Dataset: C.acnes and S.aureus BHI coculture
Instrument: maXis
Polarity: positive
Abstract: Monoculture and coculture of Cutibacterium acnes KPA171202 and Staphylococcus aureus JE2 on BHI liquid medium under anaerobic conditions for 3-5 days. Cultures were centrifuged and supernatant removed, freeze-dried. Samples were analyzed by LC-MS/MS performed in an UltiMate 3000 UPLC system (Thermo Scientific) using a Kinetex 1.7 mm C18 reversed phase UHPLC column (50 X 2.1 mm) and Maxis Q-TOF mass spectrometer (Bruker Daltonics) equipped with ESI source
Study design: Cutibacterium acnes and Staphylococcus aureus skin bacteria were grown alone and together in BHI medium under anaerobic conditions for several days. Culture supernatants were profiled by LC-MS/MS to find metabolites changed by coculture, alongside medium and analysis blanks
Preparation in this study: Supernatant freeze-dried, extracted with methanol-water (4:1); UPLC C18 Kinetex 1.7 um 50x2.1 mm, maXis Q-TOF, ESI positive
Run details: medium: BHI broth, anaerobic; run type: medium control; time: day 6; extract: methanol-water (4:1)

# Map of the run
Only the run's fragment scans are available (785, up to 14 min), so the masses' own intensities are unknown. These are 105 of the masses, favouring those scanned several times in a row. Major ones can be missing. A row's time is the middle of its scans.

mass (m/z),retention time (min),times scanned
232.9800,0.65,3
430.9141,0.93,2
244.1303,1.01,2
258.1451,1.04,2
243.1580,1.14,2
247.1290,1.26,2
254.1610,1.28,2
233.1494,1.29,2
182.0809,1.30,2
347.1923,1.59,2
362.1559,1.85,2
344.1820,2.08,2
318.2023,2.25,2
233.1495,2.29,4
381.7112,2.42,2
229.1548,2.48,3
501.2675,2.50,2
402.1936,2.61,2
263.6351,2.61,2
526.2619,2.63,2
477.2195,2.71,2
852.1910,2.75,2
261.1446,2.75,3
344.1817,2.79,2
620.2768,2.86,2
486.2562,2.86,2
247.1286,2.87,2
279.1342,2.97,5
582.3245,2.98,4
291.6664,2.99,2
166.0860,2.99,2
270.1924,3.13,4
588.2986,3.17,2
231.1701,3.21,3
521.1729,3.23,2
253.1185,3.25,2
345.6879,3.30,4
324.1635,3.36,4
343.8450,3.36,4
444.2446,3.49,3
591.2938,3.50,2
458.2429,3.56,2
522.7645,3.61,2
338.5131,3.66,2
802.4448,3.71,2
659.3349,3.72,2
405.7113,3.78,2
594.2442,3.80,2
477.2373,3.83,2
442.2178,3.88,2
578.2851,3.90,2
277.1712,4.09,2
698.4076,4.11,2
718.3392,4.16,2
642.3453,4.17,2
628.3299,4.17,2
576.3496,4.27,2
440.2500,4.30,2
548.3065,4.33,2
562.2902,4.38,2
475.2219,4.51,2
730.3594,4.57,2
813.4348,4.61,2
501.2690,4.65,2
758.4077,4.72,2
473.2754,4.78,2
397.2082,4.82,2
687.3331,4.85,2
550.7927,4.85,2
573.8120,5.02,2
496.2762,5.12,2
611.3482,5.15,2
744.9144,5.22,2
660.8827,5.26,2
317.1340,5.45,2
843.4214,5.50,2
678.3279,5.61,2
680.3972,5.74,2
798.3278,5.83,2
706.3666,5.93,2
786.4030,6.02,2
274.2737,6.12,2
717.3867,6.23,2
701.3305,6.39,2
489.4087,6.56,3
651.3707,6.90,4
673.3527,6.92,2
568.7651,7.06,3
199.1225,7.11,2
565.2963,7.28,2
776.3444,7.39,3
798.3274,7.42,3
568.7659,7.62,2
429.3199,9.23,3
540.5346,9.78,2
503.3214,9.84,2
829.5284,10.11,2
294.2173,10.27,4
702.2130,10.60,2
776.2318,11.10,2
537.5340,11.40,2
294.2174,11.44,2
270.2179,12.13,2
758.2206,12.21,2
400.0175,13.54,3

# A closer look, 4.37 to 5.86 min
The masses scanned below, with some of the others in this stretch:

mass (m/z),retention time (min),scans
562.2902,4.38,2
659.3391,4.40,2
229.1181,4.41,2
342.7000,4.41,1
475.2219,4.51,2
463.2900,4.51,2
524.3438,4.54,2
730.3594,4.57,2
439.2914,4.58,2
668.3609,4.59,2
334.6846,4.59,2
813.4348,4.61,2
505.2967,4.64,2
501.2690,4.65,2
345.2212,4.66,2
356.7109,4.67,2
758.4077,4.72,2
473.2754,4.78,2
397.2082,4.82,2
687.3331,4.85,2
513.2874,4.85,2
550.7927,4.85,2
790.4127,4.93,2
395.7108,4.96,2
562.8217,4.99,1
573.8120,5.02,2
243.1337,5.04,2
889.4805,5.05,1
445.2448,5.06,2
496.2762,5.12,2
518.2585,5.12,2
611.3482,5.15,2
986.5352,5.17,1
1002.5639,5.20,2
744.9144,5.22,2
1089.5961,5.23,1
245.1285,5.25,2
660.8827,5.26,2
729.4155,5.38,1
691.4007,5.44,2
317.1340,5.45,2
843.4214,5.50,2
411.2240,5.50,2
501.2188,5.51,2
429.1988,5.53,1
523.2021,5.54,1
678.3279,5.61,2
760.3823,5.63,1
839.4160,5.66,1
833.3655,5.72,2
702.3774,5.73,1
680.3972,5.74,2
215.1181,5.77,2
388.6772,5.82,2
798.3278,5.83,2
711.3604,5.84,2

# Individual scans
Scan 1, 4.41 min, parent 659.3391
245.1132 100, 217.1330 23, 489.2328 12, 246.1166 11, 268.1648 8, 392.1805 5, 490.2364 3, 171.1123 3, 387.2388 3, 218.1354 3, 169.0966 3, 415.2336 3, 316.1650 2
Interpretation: Likely CC(NC(=O)C(N)C(C)C)C(=O)N1CCCC1C(=O)NC(Cc1ccccc1)C(=O)N1CCCC1C(=O)NC(CCC(=O)O)C(=O)O or a close isomer (C32H46N6O9, [M+H]+).
Peak formulas, by exact mass: m/z 489.2328 C24H33N4O7+ | m/z 392.1805 C19H26N3O6+ | m/z 268.1648 C13H22N3O3+ | m/z 217.1330 C13H17N2O+

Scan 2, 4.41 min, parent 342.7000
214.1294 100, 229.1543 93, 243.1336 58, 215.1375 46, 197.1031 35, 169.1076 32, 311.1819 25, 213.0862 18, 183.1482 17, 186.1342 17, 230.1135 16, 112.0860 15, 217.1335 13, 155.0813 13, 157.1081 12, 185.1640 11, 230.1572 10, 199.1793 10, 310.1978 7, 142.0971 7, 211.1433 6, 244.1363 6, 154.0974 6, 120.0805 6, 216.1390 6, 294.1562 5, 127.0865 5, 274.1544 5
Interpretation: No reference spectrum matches. No confident formula. Low-mass fragments fit 120.0805 C8H10N+, 112.0860 C5H10N3+.

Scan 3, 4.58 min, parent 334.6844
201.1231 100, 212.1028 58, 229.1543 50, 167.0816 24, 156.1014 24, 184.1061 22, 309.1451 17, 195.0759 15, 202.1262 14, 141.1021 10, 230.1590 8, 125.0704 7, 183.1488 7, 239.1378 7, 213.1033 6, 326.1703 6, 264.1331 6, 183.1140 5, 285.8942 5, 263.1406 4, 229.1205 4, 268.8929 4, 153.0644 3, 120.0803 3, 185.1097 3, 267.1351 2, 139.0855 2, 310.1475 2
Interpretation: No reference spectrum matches. No confident formula. Low-mass fragments fit 125.0704 C6H9N2O+.

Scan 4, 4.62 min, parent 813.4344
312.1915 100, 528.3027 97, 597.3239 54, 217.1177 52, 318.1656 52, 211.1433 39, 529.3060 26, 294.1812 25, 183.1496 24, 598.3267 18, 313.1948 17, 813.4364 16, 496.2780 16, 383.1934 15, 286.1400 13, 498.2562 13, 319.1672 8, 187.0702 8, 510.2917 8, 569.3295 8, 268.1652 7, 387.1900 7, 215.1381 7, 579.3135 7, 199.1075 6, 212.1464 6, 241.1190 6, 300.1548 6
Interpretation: Likely formula C36H60N8O13 ([M+H]+, ion C36H61N8O13+).
Peak formulas, by exact mass: m/z 813.4364 precursor | m/z 496.2780 C28H38N3O5+ | m/z 286.1400 C13H16N7O+ | m/z 268.1652 C13H22N3O3+ | m/z 241.1190 C12H13N6+ | m/z 215.1381 C10H19N2O3+ | m/z 211.1433 C11H19N2O2+ | m/z 199.1075 C9H15N2O3+ | m/z 187.0702 C7H11N2O4+

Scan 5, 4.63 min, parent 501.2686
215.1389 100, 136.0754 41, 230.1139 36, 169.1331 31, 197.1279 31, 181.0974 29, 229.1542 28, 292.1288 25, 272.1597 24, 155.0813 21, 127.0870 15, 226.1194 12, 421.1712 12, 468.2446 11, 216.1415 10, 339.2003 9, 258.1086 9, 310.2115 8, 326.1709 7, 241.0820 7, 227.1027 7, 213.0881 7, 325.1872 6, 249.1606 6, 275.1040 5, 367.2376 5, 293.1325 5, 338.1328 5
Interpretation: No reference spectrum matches. No confident formula. Low-mass fragments fit 169.1331 C9H17N2O+, 136.0754 C8H10NO+. Commonly read as 136.0754 (tyrosine immonium), though other structures fit.

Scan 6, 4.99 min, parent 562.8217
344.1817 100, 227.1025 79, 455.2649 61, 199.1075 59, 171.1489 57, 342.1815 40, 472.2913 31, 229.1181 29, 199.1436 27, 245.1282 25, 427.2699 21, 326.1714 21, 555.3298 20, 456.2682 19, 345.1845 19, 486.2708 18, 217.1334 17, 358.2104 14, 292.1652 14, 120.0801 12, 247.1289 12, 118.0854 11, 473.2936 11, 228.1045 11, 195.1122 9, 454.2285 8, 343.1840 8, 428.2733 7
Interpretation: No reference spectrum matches. No confident formula. Low-mass fragments fit 171.1489 C9H19N2O+, 120.0801 C8H10N+, 118.0854 C5H12NO2+.

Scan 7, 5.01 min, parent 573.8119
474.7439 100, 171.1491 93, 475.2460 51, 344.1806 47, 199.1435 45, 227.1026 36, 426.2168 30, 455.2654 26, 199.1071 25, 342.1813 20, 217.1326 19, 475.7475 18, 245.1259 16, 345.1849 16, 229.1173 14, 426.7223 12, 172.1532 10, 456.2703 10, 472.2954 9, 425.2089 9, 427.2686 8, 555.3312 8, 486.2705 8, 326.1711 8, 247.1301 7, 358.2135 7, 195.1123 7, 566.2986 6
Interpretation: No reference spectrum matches. No confident formula. Low-mass fragments fit 171.1491 C9H19N2O+.

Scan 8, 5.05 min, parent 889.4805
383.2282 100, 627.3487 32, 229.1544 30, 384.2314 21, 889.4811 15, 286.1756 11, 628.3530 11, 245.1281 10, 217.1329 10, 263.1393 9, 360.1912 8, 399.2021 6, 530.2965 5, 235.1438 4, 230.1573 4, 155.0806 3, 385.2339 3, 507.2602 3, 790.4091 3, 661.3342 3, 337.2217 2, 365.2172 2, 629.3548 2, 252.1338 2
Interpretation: [M+H]+ of C46H64N8O10; a weak lead is CCC(C)C(NC(=O)C1CCCN1C(=O)CNC(=O)C1CCCN1C(=O)C(Cc1ccccc1)NC(=O)C1CCCN1C(=O)C(Cc1ccc(O)cc1)NC(=O)C(N)C(C)C)C(=O)O or something close to it. Likely class: Carboxylic acids and derivatives.
Peak formulas, by exact mass: m/z 889.4811 precursor | m/z 245.1281 C14H17N2O2+ | m/z 235.1438 C13H19N2O2+ | m/z 229.1544 C11H21N2O3+ | m/z 217.1329 C13H17N2O+
Candidates for C46H64N8O10 [M+H]+, with the chance of each: CCC(C)C(NC(=O)C1CCCN1C(=O)CNC(=O)C1CCCN1C(=O)C(Cc1ccccc1)NC(=O)C1CCCN1C(=O)C(Cc1ccc(O)cc1)NC(=O)C(N)C(C)C)C(=O)O: 38% | something else: 62%

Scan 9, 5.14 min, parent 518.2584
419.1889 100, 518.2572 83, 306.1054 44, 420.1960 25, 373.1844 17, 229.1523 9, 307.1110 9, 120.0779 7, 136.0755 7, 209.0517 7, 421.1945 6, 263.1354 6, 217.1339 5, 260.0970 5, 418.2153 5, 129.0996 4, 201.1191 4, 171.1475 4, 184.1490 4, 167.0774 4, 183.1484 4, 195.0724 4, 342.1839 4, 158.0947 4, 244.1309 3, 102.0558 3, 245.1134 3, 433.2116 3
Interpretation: Likely formula C23H37N5O7 ([M+Na]+, ion C23H37N5NaO7+).
Peak formulas, by exact mass: m/z 518.2572 precursor | m/z 306.1054 C12H17N3NaO5+ | m/z 263.1354 C12H20N2NaO3+ | m/z 260.0970 C8H14N5O5+ | m/z 201.1191 C7H18N2NaO3+ | m/z 171.1475 C9H19N2O+ | m/z 136.0755 C8H10NO+ | m/z 120.0779 C6H11NNa+
Candidates for C23H37N5O7 [M+Na]+, with the chance of each: CC(C)CC(NC(=O)C1CCCN1C(=O)CNC(=O)C1CCC(=O)N1)C(=O)NC(C(=O)O)C(C)C (in silico): 6% | CCC(C)C(NC(=O)C1CCCN1C(=O)CNC(=O)C1CCC(=O)N1)C(=O)NC(C(=O)O)C(C)C (in silico): 6% | something else: 88%

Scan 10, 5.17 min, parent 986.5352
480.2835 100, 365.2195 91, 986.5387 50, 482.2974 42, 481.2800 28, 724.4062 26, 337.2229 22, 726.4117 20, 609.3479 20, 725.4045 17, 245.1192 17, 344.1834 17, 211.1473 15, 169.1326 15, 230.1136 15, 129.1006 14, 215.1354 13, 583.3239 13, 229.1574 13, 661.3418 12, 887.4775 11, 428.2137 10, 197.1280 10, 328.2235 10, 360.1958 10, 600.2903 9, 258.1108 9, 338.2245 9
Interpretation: Likely formula C51H71N9O11 ([M+H]+, ion C51H72N9O11+).
Peak formulas, by exact mass: m/z 986.5387 precursor | m/z 344.1834 C20H26NO4+ | m/z 337.2229 C17H29N4O3+ | m/z 328.2235 C17H26N7+ | m/z 258.1108 C15H16NO3+ | m/z 230.1136 C10H12N7+ | m/z 229.1574 C16H21O+ | m/z 211.1473 C16H19+ | m/z 197.1280 C10H17N2O2+ | m/z 169.1326 C9H17N2O+

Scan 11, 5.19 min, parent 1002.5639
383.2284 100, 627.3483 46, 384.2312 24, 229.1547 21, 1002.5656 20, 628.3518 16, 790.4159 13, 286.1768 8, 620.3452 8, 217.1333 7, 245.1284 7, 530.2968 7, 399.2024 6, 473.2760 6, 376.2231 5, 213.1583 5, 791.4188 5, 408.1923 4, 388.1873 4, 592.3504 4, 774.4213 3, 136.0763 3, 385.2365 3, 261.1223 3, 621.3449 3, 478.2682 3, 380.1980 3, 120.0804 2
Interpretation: Likely formula C52H75N9O11 ([M+H]+, ion C52H76N9O11+).
Peak formulas, by exact mass: m/z 1002.5656 precursor | m/z 286.1768 C14H20N7+ | m/z 245.1284 C14H17N2O2+ | m/z 229.1547 C11H21N2O3+ | m/z 217.1333 C13H17N2O+ | m/z 213.1583 C11H21N2O2+

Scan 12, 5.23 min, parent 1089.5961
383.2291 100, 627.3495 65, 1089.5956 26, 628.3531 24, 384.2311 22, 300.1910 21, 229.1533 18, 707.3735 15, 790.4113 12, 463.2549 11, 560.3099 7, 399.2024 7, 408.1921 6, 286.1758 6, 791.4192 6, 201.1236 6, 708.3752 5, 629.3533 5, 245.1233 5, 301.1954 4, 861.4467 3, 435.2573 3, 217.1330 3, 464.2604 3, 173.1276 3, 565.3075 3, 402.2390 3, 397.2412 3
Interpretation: [M+H]+ of C55H80N10O13; a weak lead is CCC(C)C(NC(=O)C1CCCN1C(=O)CNC(=O)C1CCCN1C(=O)C(Cc1ccccc1)NC(=O)C1CCCN1C(=O)C(Cc1ccc(O)cc1)NC(=O)C(NC(=O)C(CC(C)C)NC(=O)C(N)CO)C(C)C)C(=O)O or something close to it. Likely class: Polypeptides.
Peak formulas, by exact mass: m/z 1089.5956 precursor | m/z 383.2291 C19H27N8O+ | m/z 245.1233 C9H17N4O4+ | m/z 229.1533 C11H21N2O3+

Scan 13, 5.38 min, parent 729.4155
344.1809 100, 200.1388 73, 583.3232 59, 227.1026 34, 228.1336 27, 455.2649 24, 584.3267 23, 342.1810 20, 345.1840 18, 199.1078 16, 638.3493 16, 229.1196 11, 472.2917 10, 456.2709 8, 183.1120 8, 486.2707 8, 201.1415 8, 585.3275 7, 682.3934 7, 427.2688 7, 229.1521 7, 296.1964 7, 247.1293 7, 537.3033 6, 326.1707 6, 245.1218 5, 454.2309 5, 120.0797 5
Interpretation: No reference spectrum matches. No confident formula. Mass differences fit C3H9NO2 to 638.3493. Low-mass fragments fit 120.0797 C8H10N+.

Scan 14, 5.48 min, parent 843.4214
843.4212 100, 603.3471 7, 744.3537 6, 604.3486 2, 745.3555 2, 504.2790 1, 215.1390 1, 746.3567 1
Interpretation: Likely formula C38H60N8O12 ([M+Na]+, ion C38H60N8NaO12+). Another ion of the same compound would help confirm this.

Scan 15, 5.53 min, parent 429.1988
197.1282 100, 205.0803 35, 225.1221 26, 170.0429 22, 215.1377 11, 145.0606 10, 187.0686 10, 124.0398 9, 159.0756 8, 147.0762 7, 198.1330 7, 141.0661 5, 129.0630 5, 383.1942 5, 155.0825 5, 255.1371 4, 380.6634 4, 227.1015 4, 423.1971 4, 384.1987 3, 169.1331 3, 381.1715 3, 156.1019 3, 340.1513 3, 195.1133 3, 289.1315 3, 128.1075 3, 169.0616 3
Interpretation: Ion formula probably C18H29N4O8+.
Peak formulas, by exact mass: m/z 225.1221 C11H17N2O3+ | m/z 215.1377 C10H19N2O3+ | m/z 205.0803 C7H13N2O5+ | m/z 197.1282 C10H17N2O2+ | m/z 170.0429 C5H6N4O3+• | m/z 159.0756 C6H11N2O3+ | m/z 147.0762 C5H11N2O3+ | m/z 145.0606 C5H9N2O3+ | m/z 141.0661 C6H9N2O2+

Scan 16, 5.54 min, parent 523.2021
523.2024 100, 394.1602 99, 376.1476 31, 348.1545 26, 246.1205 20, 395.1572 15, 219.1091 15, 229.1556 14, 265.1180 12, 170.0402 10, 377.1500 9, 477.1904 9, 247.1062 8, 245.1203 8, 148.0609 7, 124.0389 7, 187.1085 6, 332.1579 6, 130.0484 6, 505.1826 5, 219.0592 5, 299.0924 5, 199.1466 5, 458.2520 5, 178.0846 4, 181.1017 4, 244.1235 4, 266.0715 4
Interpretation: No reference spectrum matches. No confident formula. Mass differences fit C5H7NO3 to 394.1602. Low-mass fragments fit 148.0609 C6H6N5+, 124.0389 C6H6NO2+.

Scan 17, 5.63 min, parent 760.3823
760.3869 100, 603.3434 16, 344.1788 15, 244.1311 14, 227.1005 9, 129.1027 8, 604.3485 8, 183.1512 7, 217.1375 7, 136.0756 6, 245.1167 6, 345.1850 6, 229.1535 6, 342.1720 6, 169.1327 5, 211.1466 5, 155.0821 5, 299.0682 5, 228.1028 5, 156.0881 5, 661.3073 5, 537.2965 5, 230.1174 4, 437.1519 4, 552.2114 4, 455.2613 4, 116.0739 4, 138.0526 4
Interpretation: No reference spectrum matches. No confident formula. Low-mass fragments fit 169.1327 C9H17N2O+, 136.0756 C8H10NO+. Commonly read as 136.0756 (tyrosine immonium), though other structures fit.

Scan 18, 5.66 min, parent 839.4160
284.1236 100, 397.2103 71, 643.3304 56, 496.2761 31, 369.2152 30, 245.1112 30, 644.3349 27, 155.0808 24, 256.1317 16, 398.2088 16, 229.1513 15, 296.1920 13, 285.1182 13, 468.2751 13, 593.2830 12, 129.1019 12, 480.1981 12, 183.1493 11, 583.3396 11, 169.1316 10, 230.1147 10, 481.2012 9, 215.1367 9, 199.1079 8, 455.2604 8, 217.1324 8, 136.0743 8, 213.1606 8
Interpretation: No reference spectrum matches. No confident formula. Low-mass fragments fit 155.0808 C7H11N2O2+, 129.1019 C6H13N2O+.

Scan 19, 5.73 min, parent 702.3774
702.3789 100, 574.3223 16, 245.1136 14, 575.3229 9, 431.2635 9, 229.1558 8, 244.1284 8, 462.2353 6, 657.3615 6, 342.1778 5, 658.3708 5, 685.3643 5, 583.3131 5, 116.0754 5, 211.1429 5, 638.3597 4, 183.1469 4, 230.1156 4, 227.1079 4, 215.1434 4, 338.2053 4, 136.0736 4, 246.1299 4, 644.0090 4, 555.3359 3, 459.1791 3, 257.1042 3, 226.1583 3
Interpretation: Likely formula C32H53N7O9 ([M+Na]+, ion C32H53N7NaO9+). Another ion of the same compound would help confirm this.
Peak formulas, by exact mass: m/z 702.3789 precursor | m/z 638.3597 C31H49N7NaO6+ loss of CH2O2 + H2O | m/z 462.2353 C25H33N3NaO4+ | m/z 459.1791 C15H28N6NaO9+ | m/z 342.1778 C17H25N3NaO3+ | m/z 257.1042 C16H14N2Na+ | m/z 230.1156 C14H16NO2+ | m/z 229.1558 C14H22NaO+ | m/z 226.1583 C16H20N+ | m/z 211.1429 C11H19N2O2+

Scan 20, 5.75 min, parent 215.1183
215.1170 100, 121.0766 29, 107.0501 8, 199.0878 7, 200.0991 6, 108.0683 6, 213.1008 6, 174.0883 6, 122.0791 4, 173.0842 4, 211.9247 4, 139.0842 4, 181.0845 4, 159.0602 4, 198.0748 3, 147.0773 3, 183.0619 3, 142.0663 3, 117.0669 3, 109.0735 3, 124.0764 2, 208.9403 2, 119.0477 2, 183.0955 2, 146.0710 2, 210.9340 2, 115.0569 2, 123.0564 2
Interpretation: Ion formula probably C13H15N2O+. This scan alone may not settle the call.

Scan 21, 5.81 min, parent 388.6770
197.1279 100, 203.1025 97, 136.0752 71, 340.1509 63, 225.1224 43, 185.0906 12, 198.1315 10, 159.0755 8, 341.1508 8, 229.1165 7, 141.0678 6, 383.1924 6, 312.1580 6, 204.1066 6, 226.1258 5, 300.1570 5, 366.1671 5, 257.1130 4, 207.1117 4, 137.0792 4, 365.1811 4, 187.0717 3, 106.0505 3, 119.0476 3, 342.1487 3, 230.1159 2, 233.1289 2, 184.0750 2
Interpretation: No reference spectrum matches. No confident formula. Low-mass fragments fit 159.0755 C6H11N2O3+, 136.0752 C8H10NO+. Commonly read as 136.0752 (tyrosine immonium), though other structures fit.

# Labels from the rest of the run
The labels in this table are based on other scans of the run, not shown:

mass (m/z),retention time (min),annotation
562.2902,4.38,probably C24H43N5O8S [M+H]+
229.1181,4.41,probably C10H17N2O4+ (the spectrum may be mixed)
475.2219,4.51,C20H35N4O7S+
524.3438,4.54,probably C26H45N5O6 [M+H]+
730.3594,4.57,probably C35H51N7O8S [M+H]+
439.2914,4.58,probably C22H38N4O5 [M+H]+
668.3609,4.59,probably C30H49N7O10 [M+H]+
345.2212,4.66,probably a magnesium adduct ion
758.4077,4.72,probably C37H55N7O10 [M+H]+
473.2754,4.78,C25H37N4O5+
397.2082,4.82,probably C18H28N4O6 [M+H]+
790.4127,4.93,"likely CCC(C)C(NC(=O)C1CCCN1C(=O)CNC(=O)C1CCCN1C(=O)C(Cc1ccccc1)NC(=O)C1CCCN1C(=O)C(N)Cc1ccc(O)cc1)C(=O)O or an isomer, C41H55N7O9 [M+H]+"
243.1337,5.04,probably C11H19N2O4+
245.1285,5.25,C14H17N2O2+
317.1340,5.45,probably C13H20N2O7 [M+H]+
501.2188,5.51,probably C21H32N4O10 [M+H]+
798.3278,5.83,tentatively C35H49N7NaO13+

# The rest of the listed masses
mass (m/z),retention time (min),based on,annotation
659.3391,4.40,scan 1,"likely CC(NC(=O)C(N)C(C)C)C(=O)N1CCCC1C(=O)NC(Cc1ccccc1)C(=O)N1CCCC1C(=O)NC(CCC(=O)O)C(=O)O or an isomer, C32H46N6O9 [M+H]+"
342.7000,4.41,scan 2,no label
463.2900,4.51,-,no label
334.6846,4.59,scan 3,no label
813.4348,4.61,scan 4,probably C36H60N8O13 [M+H]+
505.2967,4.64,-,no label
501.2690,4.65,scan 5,no label
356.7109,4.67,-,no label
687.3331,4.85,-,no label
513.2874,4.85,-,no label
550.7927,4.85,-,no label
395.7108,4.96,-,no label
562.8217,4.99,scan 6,no label
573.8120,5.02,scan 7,no label
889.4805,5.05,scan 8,"tentatively CCC(C)C(NC(=O)C1CCCN1C(=O)CNC(=O)C1CCCN1C(=O)C(Cc1ccccc1)NC(=O)C1CCCN1C(=O)C(Cc1ccc(O)cc1)NC(=O)C(N)C(C)C)C(=O)O or an isomer, C46H64N8O10 [M+H]+"
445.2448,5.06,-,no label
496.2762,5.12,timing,probably [M+H]+ of the molecule that gives 518.2585 (C23H37N5O7)
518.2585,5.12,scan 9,probably C23H37N5O7 [M+Na]+
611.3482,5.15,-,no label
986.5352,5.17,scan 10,probably C51H71N9O11 [M+H]+
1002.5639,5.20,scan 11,probably C52H75N9O11 [M+H]+
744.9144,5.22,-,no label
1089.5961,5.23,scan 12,"tentatively CCC(C)C(NC(=O)C1CCCN1C(=O)CNC(=O)C1CCCN1C(=O)C(Cc1ccccc1)NC(=O)C1CCCN1C(=O)C(Cc1ccc(O)cc1)NC(=O)C(NC(=O)C(CC(C)C)NC(=O)C(N)CO)C(C)C)C(=O)O or an isomer, C55H80N10O13 [M+H]+"
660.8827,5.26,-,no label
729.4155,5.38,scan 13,no label
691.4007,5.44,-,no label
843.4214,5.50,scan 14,probably C38H60N8O12 [M+Na]+
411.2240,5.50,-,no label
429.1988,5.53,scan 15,tentatively C18H29N4O8+
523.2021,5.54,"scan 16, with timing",probably [M+Na]+ of the molecule that gives 501.2188 (C21H32N4O10)
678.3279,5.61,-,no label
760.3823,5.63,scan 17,no label
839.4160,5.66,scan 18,no label
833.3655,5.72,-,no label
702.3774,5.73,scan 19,probably C32H53N7O9 [M+Na]+
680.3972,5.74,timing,probably [M+H]+ of the molecule that gives 702.3774 (C32H53N7O9)
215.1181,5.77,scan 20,tentatively C13H15N2O+
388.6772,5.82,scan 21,no label
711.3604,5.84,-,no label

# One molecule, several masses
- At 5.12 min, 2 masses probably come from one molecule, C23H37N5O7: 518.2585 [M+Na]+ and 496.2762 [M+H]+.
- At 5.51 min, 2 masses probably come from one molecule, C21H32N4O10: 501.2188 [M+H]+ and 523.2021 [M+Na]+.
- At 5.73 min, 2 masses probably come from one molecule, C32H53N7O9: 702.3774 [M+Na]+ and 680.3972 [M+H]+.